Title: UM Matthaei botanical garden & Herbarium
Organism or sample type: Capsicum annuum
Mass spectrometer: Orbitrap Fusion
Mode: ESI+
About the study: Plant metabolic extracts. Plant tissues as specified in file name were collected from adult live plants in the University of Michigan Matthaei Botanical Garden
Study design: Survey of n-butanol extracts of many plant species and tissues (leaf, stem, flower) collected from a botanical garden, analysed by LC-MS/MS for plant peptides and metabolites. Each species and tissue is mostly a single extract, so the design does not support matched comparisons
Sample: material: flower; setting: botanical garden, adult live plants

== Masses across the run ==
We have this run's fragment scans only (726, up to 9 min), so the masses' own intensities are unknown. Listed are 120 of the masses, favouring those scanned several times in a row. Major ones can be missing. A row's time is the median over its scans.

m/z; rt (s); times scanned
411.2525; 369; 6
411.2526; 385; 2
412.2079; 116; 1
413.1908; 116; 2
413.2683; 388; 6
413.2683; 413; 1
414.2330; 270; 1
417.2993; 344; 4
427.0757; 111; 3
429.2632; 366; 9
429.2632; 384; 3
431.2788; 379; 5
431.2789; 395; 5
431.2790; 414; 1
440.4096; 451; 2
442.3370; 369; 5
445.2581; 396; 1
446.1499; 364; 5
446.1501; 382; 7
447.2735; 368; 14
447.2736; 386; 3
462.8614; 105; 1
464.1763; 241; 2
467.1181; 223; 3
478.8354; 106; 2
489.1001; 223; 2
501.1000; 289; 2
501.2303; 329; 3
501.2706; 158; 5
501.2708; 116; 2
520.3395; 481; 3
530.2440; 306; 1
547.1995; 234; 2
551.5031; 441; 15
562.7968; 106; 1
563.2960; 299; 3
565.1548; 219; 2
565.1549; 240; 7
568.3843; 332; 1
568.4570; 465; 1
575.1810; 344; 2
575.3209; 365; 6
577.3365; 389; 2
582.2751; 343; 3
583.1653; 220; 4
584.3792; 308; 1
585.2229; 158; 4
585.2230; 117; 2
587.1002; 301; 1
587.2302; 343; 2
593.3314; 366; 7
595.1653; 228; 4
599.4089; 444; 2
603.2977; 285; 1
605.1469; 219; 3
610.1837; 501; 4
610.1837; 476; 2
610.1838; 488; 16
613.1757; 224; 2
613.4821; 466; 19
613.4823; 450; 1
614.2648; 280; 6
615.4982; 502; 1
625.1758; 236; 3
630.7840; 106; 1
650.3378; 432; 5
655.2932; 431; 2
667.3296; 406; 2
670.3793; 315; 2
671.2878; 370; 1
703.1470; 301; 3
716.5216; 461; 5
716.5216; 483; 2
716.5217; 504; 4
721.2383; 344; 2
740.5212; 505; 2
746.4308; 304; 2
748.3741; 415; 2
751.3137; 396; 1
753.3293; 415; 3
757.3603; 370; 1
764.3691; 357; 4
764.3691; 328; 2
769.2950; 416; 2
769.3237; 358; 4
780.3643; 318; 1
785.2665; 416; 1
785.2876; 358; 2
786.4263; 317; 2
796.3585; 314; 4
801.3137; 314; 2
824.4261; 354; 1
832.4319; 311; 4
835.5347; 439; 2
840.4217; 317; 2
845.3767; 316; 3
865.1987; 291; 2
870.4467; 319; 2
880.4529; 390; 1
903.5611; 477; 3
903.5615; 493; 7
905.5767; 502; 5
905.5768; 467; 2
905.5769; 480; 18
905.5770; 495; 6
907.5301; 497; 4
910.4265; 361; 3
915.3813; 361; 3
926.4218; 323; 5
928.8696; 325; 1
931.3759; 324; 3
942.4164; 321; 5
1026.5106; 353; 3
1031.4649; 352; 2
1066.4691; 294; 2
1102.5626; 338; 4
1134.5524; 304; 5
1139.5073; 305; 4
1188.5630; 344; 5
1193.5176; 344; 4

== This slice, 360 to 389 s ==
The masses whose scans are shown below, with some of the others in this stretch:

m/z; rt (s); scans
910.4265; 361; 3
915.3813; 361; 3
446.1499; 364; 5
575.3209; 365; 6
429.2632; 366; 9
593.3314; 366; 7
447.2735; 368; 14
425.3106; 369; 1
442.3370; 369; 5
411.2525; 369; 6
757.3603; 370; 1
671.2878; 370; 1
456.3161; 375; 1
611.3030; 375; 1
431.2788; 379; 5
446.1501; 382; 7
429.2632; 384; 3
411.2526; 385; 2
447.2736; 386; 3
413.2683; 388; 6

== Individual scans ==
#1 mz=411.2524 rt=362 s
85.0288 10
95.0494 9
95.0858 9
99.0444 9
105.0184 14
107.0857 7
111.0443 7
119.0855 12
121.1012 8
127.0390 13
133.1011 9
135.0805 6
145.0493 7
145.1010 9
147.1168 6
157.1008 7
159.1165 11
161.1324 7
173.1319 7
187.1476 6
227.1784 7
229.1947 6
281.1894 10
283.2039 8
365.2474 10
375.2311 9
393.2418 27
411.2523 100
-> Neutral losses: H2O to 393.2418, 2 H2O to 375.2311, CH2O2 to 365.2474. Tentative formulas, best first: C26H35O4+ 0.74; C19H40O7P+ 0.17. Under C26H35O4+: peaks explained: 393.2418 C26H33O3+, 375.2311 C26H31O2+, 365.2474 C25H33O2+, 281.1894 C20H25O+, 229.1947 C17H25+, 187.1476 C14H19+, 173.1319 C13H17+, 161.1324 C12H17+, 159.1165 C12H15+, 157.1008 C12H13+, 147.1168 C11H15+, 145.1010 C11H13+, 145.0493 C6H9O4+, 135.0805 C9H11O+, 133.1011 C10H13+, 127.0390 C6H7O3+, 121.1012 C9H13+, 119.0855 C9H11+, 111.0443 C6H7O2+, 107.0857 C8H11+, 105.0184 C3H5O4+, 99.0444 C5H7O2+, 95.0858 C7H11+, 95.0494 C6H7O+, 85.0288 C4H5O2+. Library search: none.

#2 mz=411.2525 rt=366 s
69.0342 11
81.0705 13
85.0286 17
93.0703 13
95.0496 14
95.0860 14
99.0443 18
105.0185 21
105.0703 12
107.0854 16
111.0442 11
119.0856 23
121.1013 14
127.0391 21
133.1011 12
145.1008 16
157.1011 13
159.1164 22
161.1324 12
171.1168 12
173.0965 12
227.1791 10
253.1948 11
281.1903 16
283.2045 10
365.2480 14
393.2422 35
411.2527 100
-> Level 4: C26H35O4+.
Peak assignments:
- 411.2527 C26H35O4+ precursor
- 393.2422 C26H33O3+ (H2O lost)
- 365.2480 C25H33O2+ (CH2O2 lost)
- 283.2045 C20H27O+
- 281.1903 C20H25O+
- 253.1948 C19H25+
- 227.1791 C17H23+
- 173.0965 C12H13O+
- 171.1168 C13H15+
- 161.1324 C12H17+
- 159.1164 C12H15+
- 157.1011 C12H13+
- 145.1008 C11H13+
- 133.1011 C10H13+
- 127.0391 C6H7O3+
- 121.1013 C9H13+
- 119.0856 C9H11+
- 111.0442 C6H7O2+
- 107.0854 C8H11+
- 105.0703 C8H9+
- 105.0185 C3H5O4+
- 99.0443 C5H7O2+
- 95.0860 C7H11+
- 95.0496 C6H7O+
- 93.0703 C7H9+
- 85.0286 C4H5O2+
- 81.0705 C6H9+
- 69.0342 C4H5O+

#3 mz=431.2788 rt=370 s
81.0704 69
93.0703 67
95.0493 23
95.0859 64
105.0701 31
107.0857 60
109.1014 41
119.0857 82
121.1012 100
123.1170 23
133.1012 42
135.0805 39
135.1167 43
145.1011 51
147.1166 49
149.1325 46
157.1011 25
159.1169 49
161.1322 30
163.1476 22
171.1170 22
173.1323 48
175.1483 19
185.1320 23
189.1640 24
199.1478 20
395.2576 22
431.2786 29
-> Ion formula C26H39O5+; adduct and structure open.
Peak assignments:
- 431.2786 C26H39O5+ precursor
- 395.2576 C26H35O3+ (2 H2O lost)
- 199.1478 C15H19+
- 189.1640 C14H21+
- 185.1320 C14H17+
- 175.1483 C13H19+
- 173.1323 C13H17+
- 171.1170 C13H15+
- 163.1476 C12H19+
- 161.1322 C12H17+
- 159.1169 C12H15+
- 157.1011 C12H13+
- 149.1325 C11H17+
- 147.1166 C11H15+
- 145.1011 C11H13+
- 135.1167 C10H15+
- 135.0805 C9H11O+
- 133.1012 C10H13+
- 123.1170 C9H15+
- 121.1012 C9H13+
- 119.0857 C9H11+
- 109.1014 C8H13+
- 107.0857 C8H11+
- 105.0701 C8H9+
- 95.0859 C7H11+
- 95.0493 C6H7O+
- 93.0703 C7H9+
- 81.0704 C6H9+

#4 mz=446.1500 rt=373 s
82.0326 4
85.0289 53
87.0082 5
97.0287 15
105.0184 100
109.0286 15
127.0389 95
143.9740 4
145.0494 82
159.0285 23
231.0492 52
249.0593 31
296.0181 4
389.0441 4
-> Likely formula C15H24O14 ([M+NH4]+, ion C15H28NO14+). Likely class: Organooxygen compounds.
Peak assignments:
- 231.0492 C9H11O7+
- 159.0285 C6H7O5+
- 145.0494 C6H9O4+
- 127.0389 C6H7O3+
- 109.0286 C6H5O2+
- 105.0184 C3H5O4+
- 97.0287 C5H5O2+
- 87.0082 C3H3O3+
- 85.0289 C4H5O2+

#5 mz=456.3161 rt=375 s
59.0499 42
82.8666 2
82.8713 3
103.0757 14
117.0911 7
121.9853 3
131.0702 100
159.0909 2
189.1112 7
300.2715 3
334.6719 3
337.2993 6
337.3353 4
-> Likely formula C21H42O9 ([M+NH4]+, ion C21H46NO9+). Likely class: Organooxygen compounds.
Peak assignments:
- 131.0702 C6H11O3+
- 117.0911 C6H13O2+
- 103.0757 C5H11O2+
- 59.0499 C3H7O+
Chance of each structure for C21H42O9 [M+NH4]+:
- CC(O)COC(C)COC(C)COC(C)COC(C)COC(C)COC(C)C(=O)O (in silico): 0.15
- CC(O)COC(C)COC(C)COC(C)COC(C)COC(C)COCCC(=O)O: 0.05
- other: 0.80

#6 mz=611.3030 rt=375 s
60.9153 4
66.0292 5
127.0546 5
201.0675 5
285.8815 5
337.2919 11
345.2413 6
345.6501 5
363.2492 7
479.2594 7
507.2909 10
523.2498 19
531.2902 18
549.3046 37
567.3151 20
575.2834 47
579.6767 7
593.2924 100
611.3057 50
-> Likely formula C29H48O12 ([M+Na]+, ion C29H48NaO12+). Likely class: Prenol lipids.
Peak assignments:
- 611.3057 C29H48NaO12+ precursor
- 593.2924 C29H46NaO11+ (H2O lost)
- 567.3151 C28H48NaO10+ (CO2 lost)
- 549.3046 C28H46NaO9+ (CH2O3 lost)
- 523.2498 C25H40NaO10+ (C4H8O2 lost)
- 507.2909 C26H44NaO8+
- 363.2492 C20H36NaO4+
- 127.0546 C10H7+

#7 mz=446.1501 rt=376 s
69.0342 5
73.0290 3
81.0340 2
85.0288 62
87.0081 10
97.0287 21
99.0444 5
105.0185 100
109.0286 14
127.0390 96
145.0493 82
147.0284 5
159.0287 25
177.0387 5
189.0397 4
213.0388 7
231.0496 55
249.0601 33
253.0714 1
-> Likely formula C15H24O14 ([M+NH4]+, ion C15H28NO14+). Likely class: Organooxygen compounds.
Peak assignments:
- 249.0601 C9H13O8+
- 231.0496 C9H11O7+
- 213.0388 C9H9O6+
- 189.0397 C7H9O6+
- 177.0387 C6H9O6+
- 159.0287 C6H7O5+
- 147.0284 C5H7O5+
- 145.0493 C6H9O4+
- 127.0390 C6H7O3+
- 109.0286 C6H5O2+
- 105.0185 C3H5O4+
- 99.0444 C5H7O2+
- 97.0287 C5H5O2+
- 87.0081 C3H3O3+
- 85.0288 C4H5O2+
- 69.0342 C4H5O+

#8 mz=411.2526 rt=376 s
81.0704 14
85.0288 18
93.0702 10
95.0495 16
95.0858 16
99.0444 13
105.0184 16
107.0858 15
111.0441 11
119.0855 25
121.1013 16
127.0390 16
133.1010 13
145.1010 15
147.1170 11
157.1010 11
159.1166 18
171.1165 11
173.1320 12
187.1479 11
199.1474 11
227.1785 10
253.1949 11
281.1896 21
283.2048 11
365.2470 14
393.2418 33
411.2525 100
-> Ion formula C26H35O4+; adduct and structure open.
Peak assignments:
- 411.2525 C26H35O4+ precursor
- 393.2418 C26H33O3+ (H2O lost)
- 365.2470 C25H33O2+ (CH2O2 lost)
- 283.2048 C20H27O+
- 281.1896 C20H25O+
- 253.1949 C19H25+
- 227.1785 C17H23+
- 199.1474 C15H19+
- 187.1479 C14H19+
- 173.1320 C13H17+
- 171.1165 C13H15+
- 159.1166 C12H15+
- 157.1010 C12H13+
- 147.1170 C11H15+
- 145.1010 C11H13+
- 133.1010 C10H13+
- 127.0390 C6H7O3+
- 121.1013 C9H13+
- 119.0855 C9H11+
- 111.0441 C6H7O2+
- 107.0858 C8H11+
- 105.0184 C3H5O4+
- 99.0444 C5H7O2+
- 95.0858 C7H11+
- 95.0495 C6H7O+
- 93.0702 C7H9+
- 85.0288 C4H5O2+
- 81.0704 C6H9+

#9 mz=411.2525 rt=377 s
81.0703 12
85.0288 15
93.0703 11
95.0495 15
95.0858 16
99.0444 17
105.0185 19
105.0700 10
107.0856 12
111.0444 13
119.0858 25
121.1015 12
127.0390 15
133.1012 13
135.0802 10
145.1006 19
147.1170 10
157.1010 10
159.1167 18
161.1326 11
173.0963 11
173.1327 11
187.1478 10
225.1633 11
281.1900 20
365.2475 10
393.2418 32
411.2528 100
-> Ion formula C26H35O4+; adduct and structure open.
Peak assignments:
- 411.2528 C26H35O4+ precursor
- 393.2418 C26H33O3+ (H2O lost)
- 365.2475 C25H33O2+ (CH2O2 lost)
- 281.1900 C20H25O+
- 225.1633 C17H21+
- 187.1478 C14H19+
- 173.1327 C13H17+
- 173.0963 C12H13O+
- 161.1326 C12H17+
- 159.1167 C12H15+
- 157.1010 C12H13+
- 147.1170 C11H15+
- 145.1006 C11H13+
- 135.0802 C9H11O+
- 133.1012 C10H13+
- 127.0390 C6H7O3+
- 121.1015 C9H13+
- 119.0858 C9H11+
- 111.0444 C6H7O2+
- 107.0856 C8H11+
- 105.0700 C8H9+
- 105.0185 C3H5O4+
- 99.0444 C5H7O2+
- 95.0858 C7H11+
- 95.0495 C6H7O+
- 93.0703 C7H9+
- 85.0288 C4H5O2+
- 81.0703 C6H9+

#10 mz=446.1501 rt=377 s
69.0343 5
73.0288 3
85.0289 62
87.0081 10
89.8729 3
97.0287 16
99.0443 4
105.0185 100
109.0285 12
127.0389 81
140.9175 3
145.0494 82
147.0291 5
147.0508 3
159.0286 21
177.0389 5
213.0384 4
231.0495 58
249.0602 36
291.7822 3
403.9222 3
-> Likely formula C15H24O14 ([M+NH4]+, ion C15H28NO14+). Likely class: Organooxygen compounds.
Peak assignments:
- 249.0602 C9H13O8+
- 231.0495 C9H11O7+
- 177.0389 C6H9O6+
- 159.0286 C6H7O5+
- 147.0291 C5H7O5+
- 145.0494 C6H9O4+
- 127.0389 C6H7O3+
- 109.0285 C6H5O2+
- 105.0185 C3H5O4+
- 99.0443 C5H7O2+
- 97.0287 C5H5O2+
- 87.0081 C3H3O3+
- 85.0289 C4H5O2+
- 69.0343 C4H5O+

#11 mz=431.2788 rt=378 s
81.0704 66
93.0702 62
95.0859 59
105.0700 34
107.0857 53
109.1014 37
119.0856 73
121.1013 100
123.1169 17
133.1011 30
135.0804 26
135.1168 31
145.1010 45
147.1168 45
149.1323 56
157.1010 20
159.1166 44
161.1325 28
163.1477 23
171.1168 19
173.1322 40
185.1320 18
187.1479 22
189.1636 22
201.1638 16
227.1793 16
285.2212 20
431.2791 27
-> Ion formula C26H39O5+; adduct and structure open.
Peak assignments:
- 431.2791 C26H39O5+ precursor
- 285.2212 C20H29O+
- 227.1793 C17H23+
- 201.1638 C15H21+
- 189.1636 C14H21+
- 187.1479 C14H19+
- 185.1320 C14H17+
- 173.1322 C13H17+
- 171.1168 C13H15+
- 163.1477 C12H19+
- 161.1325 C12H17+
- 159.1166 C12H15+
- 157.1010 C12H13+
- 149.1323 C11H17+
- 147.1168 C11H15+
- 145.1010 C11H13+
- 135.1168 C10H15+
- 135.0804 C9H11O+
- 133.1011 C10H13+
- 123.1169 C9H15+
- 121.1013 C9H13+
- 119.0856 C9H11+
- 109.1014 C8H13+
- 107.0857 C8H11+
- 105.0700 C8H9+
- 95.0859 C7H11+
- 93.0702 C7H9+
- 81.0704 C6H9+

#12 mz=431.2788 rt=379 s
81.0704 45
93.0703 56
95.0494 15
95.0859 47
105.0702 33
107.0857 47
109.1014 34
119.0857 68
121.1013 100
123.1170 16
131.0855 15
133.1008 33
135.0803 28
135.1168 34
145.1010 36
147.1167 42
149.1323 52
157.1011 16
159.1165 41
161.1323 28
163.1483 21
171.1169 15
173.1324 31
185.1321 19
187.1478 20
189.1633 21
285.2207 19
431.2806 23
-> Ion formula C26H39O5+; adduct and structure open.
Peak assignments:
- 431.2806 C26H39O5+ precursor
- 285.2207 C20H29O+
- 189.1633 C14H21+
- 187.1478 C14H19+
- 185.1321 C14H17+
- 173.1324 C13H17+
- 171.1169 C13H15+
- 163.1483 C12H19+
- 161.1323 C12H17+
- 159.1165 C12H15+
- 157.1011 C12H13+
- 149.1323 C11H17+
- 147.1167 C11H15+
- 145.1010 C11H13+
- 135.1168 C10H15+
- 135.0803 C9H11O+
- 133.1008 C10H13+
- 131.0855 C10H11+
- 123.1170 C9H15+
- 121.1013 C9H13+
- 119.0857 C9H11+
- 109.1014 C8H13+
- 107.0857 C8H11+
- 105.0702 C8H9+
- 95.0859 C7H11+
- 95.0494 C6H7O+
- 93.0703 C7H9+
- 81.0704 C6H9+

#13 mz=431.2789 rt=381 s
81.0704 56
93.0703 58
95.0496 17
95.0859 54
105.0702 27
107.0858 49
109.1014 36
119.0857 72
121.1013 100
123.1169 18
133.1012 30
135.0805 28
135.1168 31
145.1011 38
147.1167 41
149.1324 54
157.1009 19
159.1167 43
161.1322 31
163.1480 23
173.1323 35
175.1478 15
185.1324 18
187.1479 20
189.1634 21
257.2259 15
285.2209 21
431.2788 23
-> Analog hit: Bufalin | CC12CCC(O)CC1CCC1C2CCC2(C)C(c3ccc(=O)oc3)CCC12O | [M+H]+ | delta +44.0262 | +C2H4O. That gives C26H38O5 ([M+H]+). The scaffold is a hypothesis.
Peak assignments:
- 431.2788 C26H39O5+ precursor
- 187.1479 C14H19+
- 185.1324 C14H17+
- 175.1478 C13H19+
- 173.1323 C13H17+
- 161.1322 C12H17+
- 159.1167 C12H15+
- 157.1009 C12H13+
- 149.1324 C11H17+
- 147.1167 C11H15+
- 145.1011 C11H13+
- 135.1168 C10H15+
- 135.0805 C9H11O+
- 133.1012 C10H13+
- 121.1013 C9H13+
- 119.0857 C9H11+
- 109.1014 C8H13+
- 107.0858 C8H11+
- 105.0702 C8H9+
- 95.0859 C7H11+
- 93.0703 C7H9+
- 81.0704 C6H9+

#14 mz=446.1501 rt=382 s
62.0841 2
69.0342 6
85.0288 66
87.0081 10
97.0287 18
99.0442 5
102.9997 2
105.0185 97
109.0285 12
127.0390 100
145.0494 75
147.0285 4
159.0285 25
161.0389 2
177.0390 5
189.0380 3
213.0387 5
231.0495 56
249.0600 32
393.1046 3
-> Likely formula C15H24O14 ([M+NH4]+, ion C15H28NO14+). Likely class: Organooxygen compounds.
Peak assignments:
- 249.0600 C9H13O8+
- 231.0495 C9H11O7+
- 213.0387 C9H9O6+
- 177.0390 C6H9O6+
- 159.0285 C6H7O5+
- 147.0285 C5H7O5+
- 145.0494 C6H9O4+
- 127.0390 C6H7O3+
- 109.0285 C6H5O2+
- 105.0185 C3H5O4+
- 99.0442 C5H7O2+
- 97.0287 C5H5O2+
- 87.0081 C3H3O3+
- 85.0288 C4H5O2+
- 69.0342 C4H5O+

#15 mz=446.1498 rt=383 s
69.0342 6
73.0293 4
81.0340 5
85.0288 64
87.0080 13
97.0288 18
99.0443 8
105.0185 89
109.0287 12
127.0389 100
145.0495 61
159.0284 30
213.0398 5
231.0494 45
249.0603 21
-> Likely formula C15H24O14 ([M+NH4]+, ion C15H28NO14+). Likely class: Organooxygen compounds.
Peak assignments:
- 249.0603 C9H13O8+
- 231.0494 C9H11O7+
- 213.0398 C9H9O6+
- 159.0284 C6H7O5+
- 145.0495 C6H9O4+
- 127.0389 C6H7O3+
- 109.0287 C6H5O2+
- 105.0185 C3H5O4+
- 99.0443 C5H7O2+
- 97.0288 C5H5O2+
- 87.0080 C3H3O3+
- 85.0288 C4H5O2+
- 81.0340 C5H5O+
- 69.0342 C4H5O+

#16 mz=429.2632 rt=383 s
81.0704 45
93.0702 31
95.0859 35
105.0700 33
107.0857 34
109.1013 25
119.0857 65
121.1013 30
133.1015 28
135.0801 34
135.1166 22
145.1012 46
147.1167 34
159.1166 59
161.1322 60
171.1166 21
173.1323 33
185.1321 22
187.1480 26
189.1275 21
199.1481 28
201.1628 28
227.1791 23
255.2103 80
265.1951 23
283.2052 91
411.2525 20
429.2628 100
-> Ion formula C26H37O5+; adduct and structure open.
Peak assignments:
- 429.2628 C26H37O5+ precursor
- 411.2525 C26H35O4+ (H2O lost)
- 283.2052 C20H27O+
- 265.1951 C20H25+
- 255.2103 C19H27+
- 227.1791 C17H23+
- 199.1481 C15H19+
- 189.1275 C13H17O+
- 187.1480 C14H19+
- 185.1321 C14H17+
- 173.1323 C13H17+
- 171.1166 C13H15+
- 161.1322 C12H17+
- 159.1166 C12H15+
- 147.1167 C11H15+
- 145.1012 C11H13+
- 135.1166 C10H15+
- 135.0801 C9H11O+
- 133.1015 C10H13+
- 121.1013 C9H13+
- 119.0857 C9H11+
- 109.1013 C8H13+
- 107.0857 C8H11+
- 105.0700 C8H9+
- 95.0859 C7H11+
- 93.0702 C7H9+
- 81.0704 C6H9+

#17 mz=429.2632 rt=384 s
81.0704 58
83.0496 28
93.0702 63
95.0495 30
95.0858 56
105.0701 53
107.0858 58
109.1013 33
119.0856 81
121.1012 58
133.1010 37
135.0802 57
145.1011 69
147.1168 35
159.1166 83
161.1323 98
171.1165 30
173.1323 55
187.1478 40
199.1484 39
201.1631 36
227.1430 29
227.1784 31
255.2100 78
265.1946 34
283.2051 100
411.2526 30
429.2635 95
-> Ion formula C26H37O5+; adduct and structure open.
Peak assignments:
- 429.2635 C26H37O5+ precursor
- 411.2526 C26H35O4+ (H2O lost)
- 283.2051 C20H27O+
- 265.1946 C20H25+
- 255.2100 C19H27+
- 227.1430 C16H19O+
- 201.1631 C15H21+
- 199.1484 C15H19+
- 187.1478 C14H19+
- 173.1323 C13H17+
- 171.1165 C13H15+
- 161.1323 C12H17+
- 159.1166 C12H15+
- 147.1168 C11H15+
- 145.1011 C11H13+
- 135.0802 C9H11O+
- 133.1010 C10H13+
- 121.1012 C9H13+
- 119.0856 C9H11+
- 109.1013 C8H13+
- 107.0858 C8H11+
- 105.0701 C8H9+
- 95.0858 C7H11+
- 95.0495 C6H7O+
- 93.0702 C7H9+
- 83.0496 C5H7O+
- 81.0704 C6H9+

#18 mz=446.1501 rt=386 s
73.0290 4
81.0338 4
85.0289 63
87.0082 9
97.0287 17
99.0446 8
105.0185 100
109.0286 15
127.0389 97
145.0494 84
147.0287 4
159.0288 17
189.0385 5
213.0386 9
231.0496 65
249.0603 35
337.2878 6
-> Likely formula C15H24O14 ([M+NH4]+, ion C15H28NO14+). Likely class: Organooxygen compounds.
Peak assignments:
- 249.0603 C9H13O8+
- 231.0496 C9H11O7+
- 213.0386 C9H9O6+
- 159.0288 C6H7O5+
- 145.0494 C6H9O4+
- 127.0389 C6H7O3+
- 109.0286 C6H5O2+
- 105.0185 C3H5O4+
- 99.0446 C5H7O2+
- 97.0287 C5H5O2+
- 87.0082 C3H3O3+
- 85.0289 C4H5O2+
- 73.0290 C3H5O2+

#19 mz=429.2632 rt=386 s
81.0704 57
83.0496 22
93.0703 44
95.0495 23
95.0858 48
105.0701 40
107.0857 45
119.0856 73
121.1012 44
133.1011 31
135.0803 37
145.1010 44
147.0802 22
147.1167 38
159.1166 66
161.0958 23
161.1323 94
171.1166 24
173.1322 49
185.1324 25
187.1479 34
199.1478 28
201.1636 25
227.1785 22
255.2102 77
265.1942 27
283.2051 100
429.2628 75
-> Ion formula C26H37O5+; adduct and structure open.
Peak assignments:
- 429.2628 C26H37O5+ precursor
- 283.2051 C20H27O+
- 265.1942 C20H25+
- 255.2102 C19H27+
- 227.1785 C17H23+
- 201.1636 C15H21+
- 199.1478 C15H19+
- 187.1479 C14H19+
- 185.1324 C14H17+
- 173.1322 C13H17+
- 171.1166 C13H15+
- 161.1323 C12H17+
- 161.0958 C11H13O+
- 159.1166 C12H15+
- 147.1167 C11H15+
- 147.0802 C10H11O+
- 145.1010 C11H13+
- 135.0803 C9H11O+
- 133.1011 C10H13+
- 121.1012 C9H13+
- 119.0856 C9H11+
- 107.0857 C8H11+
- 105.0701 C8H9+
- 95.0858 C7H11+
- 95.0495 C6H7O+
- 93.0703 C7H9+
- 83.0496 C5H7O+
- 81.0704 C6H9+

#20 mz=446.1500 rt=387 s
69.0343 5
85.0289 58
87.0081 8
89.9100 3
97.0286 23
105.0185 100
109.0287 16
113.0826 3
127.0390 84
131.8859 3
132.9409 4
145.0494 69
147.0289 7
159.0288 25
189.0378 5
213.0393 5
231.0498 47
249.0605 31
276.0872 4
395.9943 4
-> Likely formula C15H24O14 ([M+NH4]+, ion C15H28NO14+). Likely class: Organooxygen compounds.
Peak assignments:
- 249.0605 C9H13O8+
- 231.0498 C9H11O7+
- 213.0393 C9H9O6+
- 159.0288 C6H7O5+
- 147.0289 C5H7O5+
- 145.0494 C6H9O4+
- 127.0390 C6H7O3+
- 109.0287 C6H5O2+
- 105.0185 C3H5O4+
- 97.0286 C5H5O2+
- 87.0081 C3H3O3+
- 85.0289 C4H5O2+
- 69.0343 C4H5O+

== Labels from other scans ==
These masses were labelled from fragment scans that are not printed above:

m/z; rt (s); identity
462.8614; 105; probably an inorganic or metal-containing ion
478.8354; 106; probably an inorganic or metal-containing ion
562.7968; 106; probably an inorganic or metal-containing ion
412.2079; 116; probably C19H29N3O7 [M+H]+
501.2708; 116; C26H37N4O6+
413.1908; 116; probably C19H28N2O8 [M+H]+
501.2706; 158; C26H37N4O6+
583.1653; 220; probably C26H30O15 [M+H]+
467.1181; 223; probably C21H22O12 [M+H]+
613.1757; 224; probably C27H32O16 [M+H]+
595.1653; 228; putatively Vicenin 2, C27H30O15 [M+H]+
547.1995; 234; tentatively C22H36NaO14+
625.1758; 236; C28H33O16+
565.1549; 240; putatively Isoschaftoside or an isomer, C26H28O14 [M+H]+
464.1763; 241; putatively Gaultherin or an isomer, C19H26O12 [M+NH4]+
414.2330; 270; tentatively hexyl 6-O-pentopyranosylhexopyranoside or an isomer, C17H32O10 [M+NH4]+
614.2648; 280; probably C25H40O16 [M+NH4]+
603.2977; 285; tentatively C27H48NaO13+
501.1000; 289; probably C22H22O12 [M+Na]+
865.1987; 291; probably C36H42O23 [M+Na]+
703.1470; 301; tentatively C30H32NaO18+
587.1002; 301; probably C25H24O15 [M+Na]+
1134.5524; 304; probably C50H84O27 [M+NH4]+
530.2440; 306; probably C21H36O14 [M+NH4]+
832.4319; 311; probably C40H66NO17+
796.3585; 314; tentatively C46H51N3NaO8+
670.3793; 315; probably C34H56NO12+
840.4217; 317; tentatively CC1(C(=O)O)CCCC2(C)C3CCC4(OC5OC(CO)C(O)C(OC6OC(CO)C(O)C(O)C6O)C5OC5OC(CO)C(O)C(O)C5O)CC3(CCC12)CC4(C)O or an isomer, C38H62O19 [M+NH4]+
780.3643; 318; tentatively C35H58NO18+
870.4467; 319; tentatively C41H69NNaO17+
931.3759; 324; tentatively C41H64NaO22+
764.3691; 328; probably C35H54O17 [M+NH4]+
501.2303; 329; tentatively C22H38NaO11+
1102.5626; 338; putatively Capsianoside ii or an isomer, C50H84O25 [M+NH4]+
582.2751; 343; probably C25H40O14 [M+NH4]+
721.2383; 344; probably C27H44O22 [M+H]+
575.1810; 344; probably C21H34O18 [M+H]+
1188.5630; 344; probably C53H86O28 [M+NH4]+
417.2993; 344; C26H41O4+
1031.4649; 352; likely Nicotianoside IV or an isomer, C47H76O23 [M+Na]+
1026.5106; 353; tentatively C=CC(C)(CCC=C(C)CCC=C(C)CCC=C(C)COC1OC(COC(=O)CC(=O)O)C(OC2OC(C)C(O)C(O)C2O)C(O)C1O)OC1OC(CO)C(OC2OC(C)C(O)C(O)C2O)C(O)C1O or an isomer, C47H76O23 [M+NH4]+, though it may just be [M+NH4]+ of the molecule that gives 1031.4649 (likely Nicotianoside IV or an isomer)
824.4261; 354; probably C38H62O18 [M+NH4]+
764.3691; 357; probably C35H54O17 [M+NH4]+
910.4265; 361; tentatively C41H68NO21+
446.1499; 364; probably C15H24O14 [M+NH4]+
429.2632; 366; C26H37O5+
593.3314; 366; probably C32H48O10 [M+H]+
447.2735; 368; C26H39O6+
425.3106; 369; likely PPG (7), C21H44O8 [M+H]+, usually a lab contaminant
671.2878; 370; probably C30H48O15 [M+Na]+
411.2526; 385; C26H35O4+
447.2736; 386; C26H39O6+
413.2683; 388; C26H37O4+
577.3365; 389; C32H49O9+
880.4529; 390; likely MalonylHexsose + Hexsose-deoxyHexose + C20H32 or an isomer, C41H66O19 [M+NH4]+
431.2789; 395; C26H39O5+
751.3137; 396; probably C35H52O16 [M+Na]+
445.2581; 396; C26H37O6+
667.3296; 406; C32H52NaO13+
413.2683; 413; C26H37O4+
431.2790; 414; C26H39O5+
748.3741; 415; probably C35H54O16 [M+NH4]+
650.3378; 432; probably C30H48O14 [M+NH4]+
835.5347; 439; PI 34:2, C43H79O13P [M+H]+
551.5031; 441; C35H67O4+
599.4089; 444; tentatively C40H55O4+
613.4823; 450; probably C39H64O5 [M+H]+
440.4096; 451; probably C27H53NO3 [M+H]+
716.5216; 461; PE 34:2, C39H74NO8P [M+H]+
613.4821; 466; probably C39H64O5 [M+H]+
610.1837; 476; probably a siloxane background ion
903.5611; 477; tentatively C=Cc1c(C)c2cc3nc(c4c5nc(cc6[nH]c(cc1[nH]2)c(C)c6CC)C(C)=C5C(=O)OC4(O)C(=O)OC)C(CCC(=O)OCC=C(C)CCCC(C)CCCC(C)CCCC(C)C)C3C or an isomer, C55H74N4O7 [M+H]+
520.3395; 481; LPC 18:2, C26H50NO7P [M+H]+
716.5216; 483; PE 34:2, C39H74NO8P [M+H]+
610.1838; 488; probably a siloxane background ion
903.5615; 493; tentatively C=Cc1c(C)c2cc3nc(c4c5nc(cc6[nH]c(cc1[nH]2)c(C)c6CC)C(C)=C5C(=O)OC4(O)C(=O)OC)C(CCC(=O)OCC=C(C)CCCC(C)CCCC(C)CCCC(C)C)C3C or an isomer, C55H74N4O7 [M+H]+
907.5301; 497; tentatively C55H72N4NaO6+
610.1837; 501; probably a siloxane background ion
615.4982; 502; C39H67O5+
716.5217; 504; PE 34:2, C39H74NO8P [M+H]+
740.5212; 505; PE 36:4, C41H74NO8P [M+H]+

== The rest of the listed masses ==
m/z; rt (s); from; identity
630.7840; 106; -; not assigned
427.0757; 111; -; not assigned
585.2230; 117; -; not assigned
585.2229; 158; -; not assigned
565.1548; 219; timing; probably [M+H-H2O]+ of the molecule that gives 583.1653 (C26H30O15)
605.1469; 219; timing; probably [M+Na]+ of the molecule that gives 583.1653 (C26H30O15)
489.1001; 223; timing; probably [M+Na]+ of the molecule that gives 467.1181 (C21H22O12)
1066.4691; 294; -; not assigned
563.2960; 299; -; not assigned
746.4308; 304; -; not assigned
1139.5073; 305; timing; probably [M+Na]+ of the molecule that gives 1134.5524 (C50H84O27)
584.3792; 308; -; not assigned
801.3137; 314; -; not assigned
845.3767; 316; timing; probably [M+Na]+ of the molecule that gives 840.4217 (C38H62O19)
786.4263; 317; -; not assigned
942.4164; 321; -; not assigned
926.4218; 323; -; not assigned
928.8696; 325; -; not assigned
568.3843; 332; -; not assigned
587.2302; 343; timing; probably [M+Na]+ of the molecule that gives 582.2751 (C25H40O14)
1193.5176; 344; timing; probably [M+Na]+ of the molecule that gives 1188.5630 (C53H86O28)
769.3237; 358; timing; probably [M+Na]+ of the molecule that gives 764.3691 (C35H54O17)
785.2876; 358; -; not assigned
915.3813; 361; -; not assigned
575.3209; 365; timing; probably [M+H-H2O]+ of the molecule that gives 593.3314 (C32H48O10)
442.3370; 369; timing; probably [M+NH4]+ of the molecule that gives 425.3106 (likely PPG (7)), usually a lab contaminant
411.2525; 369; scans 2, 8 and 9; C26H35O4+
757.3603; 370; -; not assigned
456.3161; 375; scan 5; probably C21H42O9 [M+NH4]+
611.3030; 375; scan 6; probably C29H48O12 [M+Na]+
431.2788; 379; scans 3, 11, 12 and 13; probably C26H38O5 [M+H]+
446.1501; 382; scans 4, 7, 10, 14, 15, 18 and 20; probably C15H24O14 [M+NH4]+
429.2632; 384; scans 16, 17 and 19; C26H37O5+
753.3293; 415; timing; probably [M+Na]+ of the molecule that gives 748.3741 (C35H54O16)
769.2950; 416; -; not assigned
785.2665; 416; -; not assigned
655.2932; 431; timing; probably [M+Na]+ of the molecule that gives 650.3378 (C30H48O14)
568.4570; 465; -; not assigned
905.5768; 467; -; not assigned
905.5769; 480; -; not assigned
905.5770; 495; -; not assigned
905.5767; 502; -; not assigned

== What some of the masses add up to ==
- At 220 s, 3 masses probably come from one molecule, C26H30O15: 583.1653 [M+H]+, 605.1469 [M+Na]+ and 565.1548 [M+H-H2O]+.
- At 223 s, 2 masses probably come from one molecule, C21H22O12: 467.1181 [M+H]+ and 489.1001 [M+Na]+.
- At 304 s, 2 masses probably come from one molecule, C50H84O27: 1134.5524 [M+NH4]+ and 1139.5073 [M+Na]+.
- At 317 s, 2 masses probably come from one molecule, tentatively CC1(C(=O)O)CCCC2(C)C3CCC4(OC5OC(CO)C(O)C(OC6OC(CO)C(O)C(O)C6O)C5OC5OC(CO)C(O)C(O)C5O)CC3(CCC12)CC4(C)O or an isomer (C38H62O19): 840.4217 [M+NH4]+ and 845.3767 [M+Na]+.
- At 343 s, 2 masses probably come from one molecule, C25H40O14: 582.2751 [M+NH4]+ and 587.2302 [M+Na]+.
- At 344 s, 2 masses probably come from one molecule, C53H86O28: 1188.5630 [M+NH4]+ and 1193.5176 [M+Na]+.
- At 357 s, 2 masses probably come from one molecule, C35H54O17: 764.3691 [M+NH4]+ and 769.3237 [M+Na]+.
- At 366 s, 2 masses probably come from one molecule, C32H48O10: 593.3314 [M+H]+ and 575.3209 [M+H-H2O]+.
- At 369 s, 2 masses probably come from one molecule, likely PPG (7) (C21H44O8), usually a lab contaminant: 425.3106 [M+H]+ and 442.3370 [M+NH4]+.
- At 415 s, 2 masses probably come from one molecule, C35H54O16: 748.3741 [M+NH4]+ and 753.3293 [M+Na]+.
- At 432 s, 2 masses probably come from one molecule, C30H48O14: 650.3378 [M+NH4]+ and 655.2932 [M+Na]+.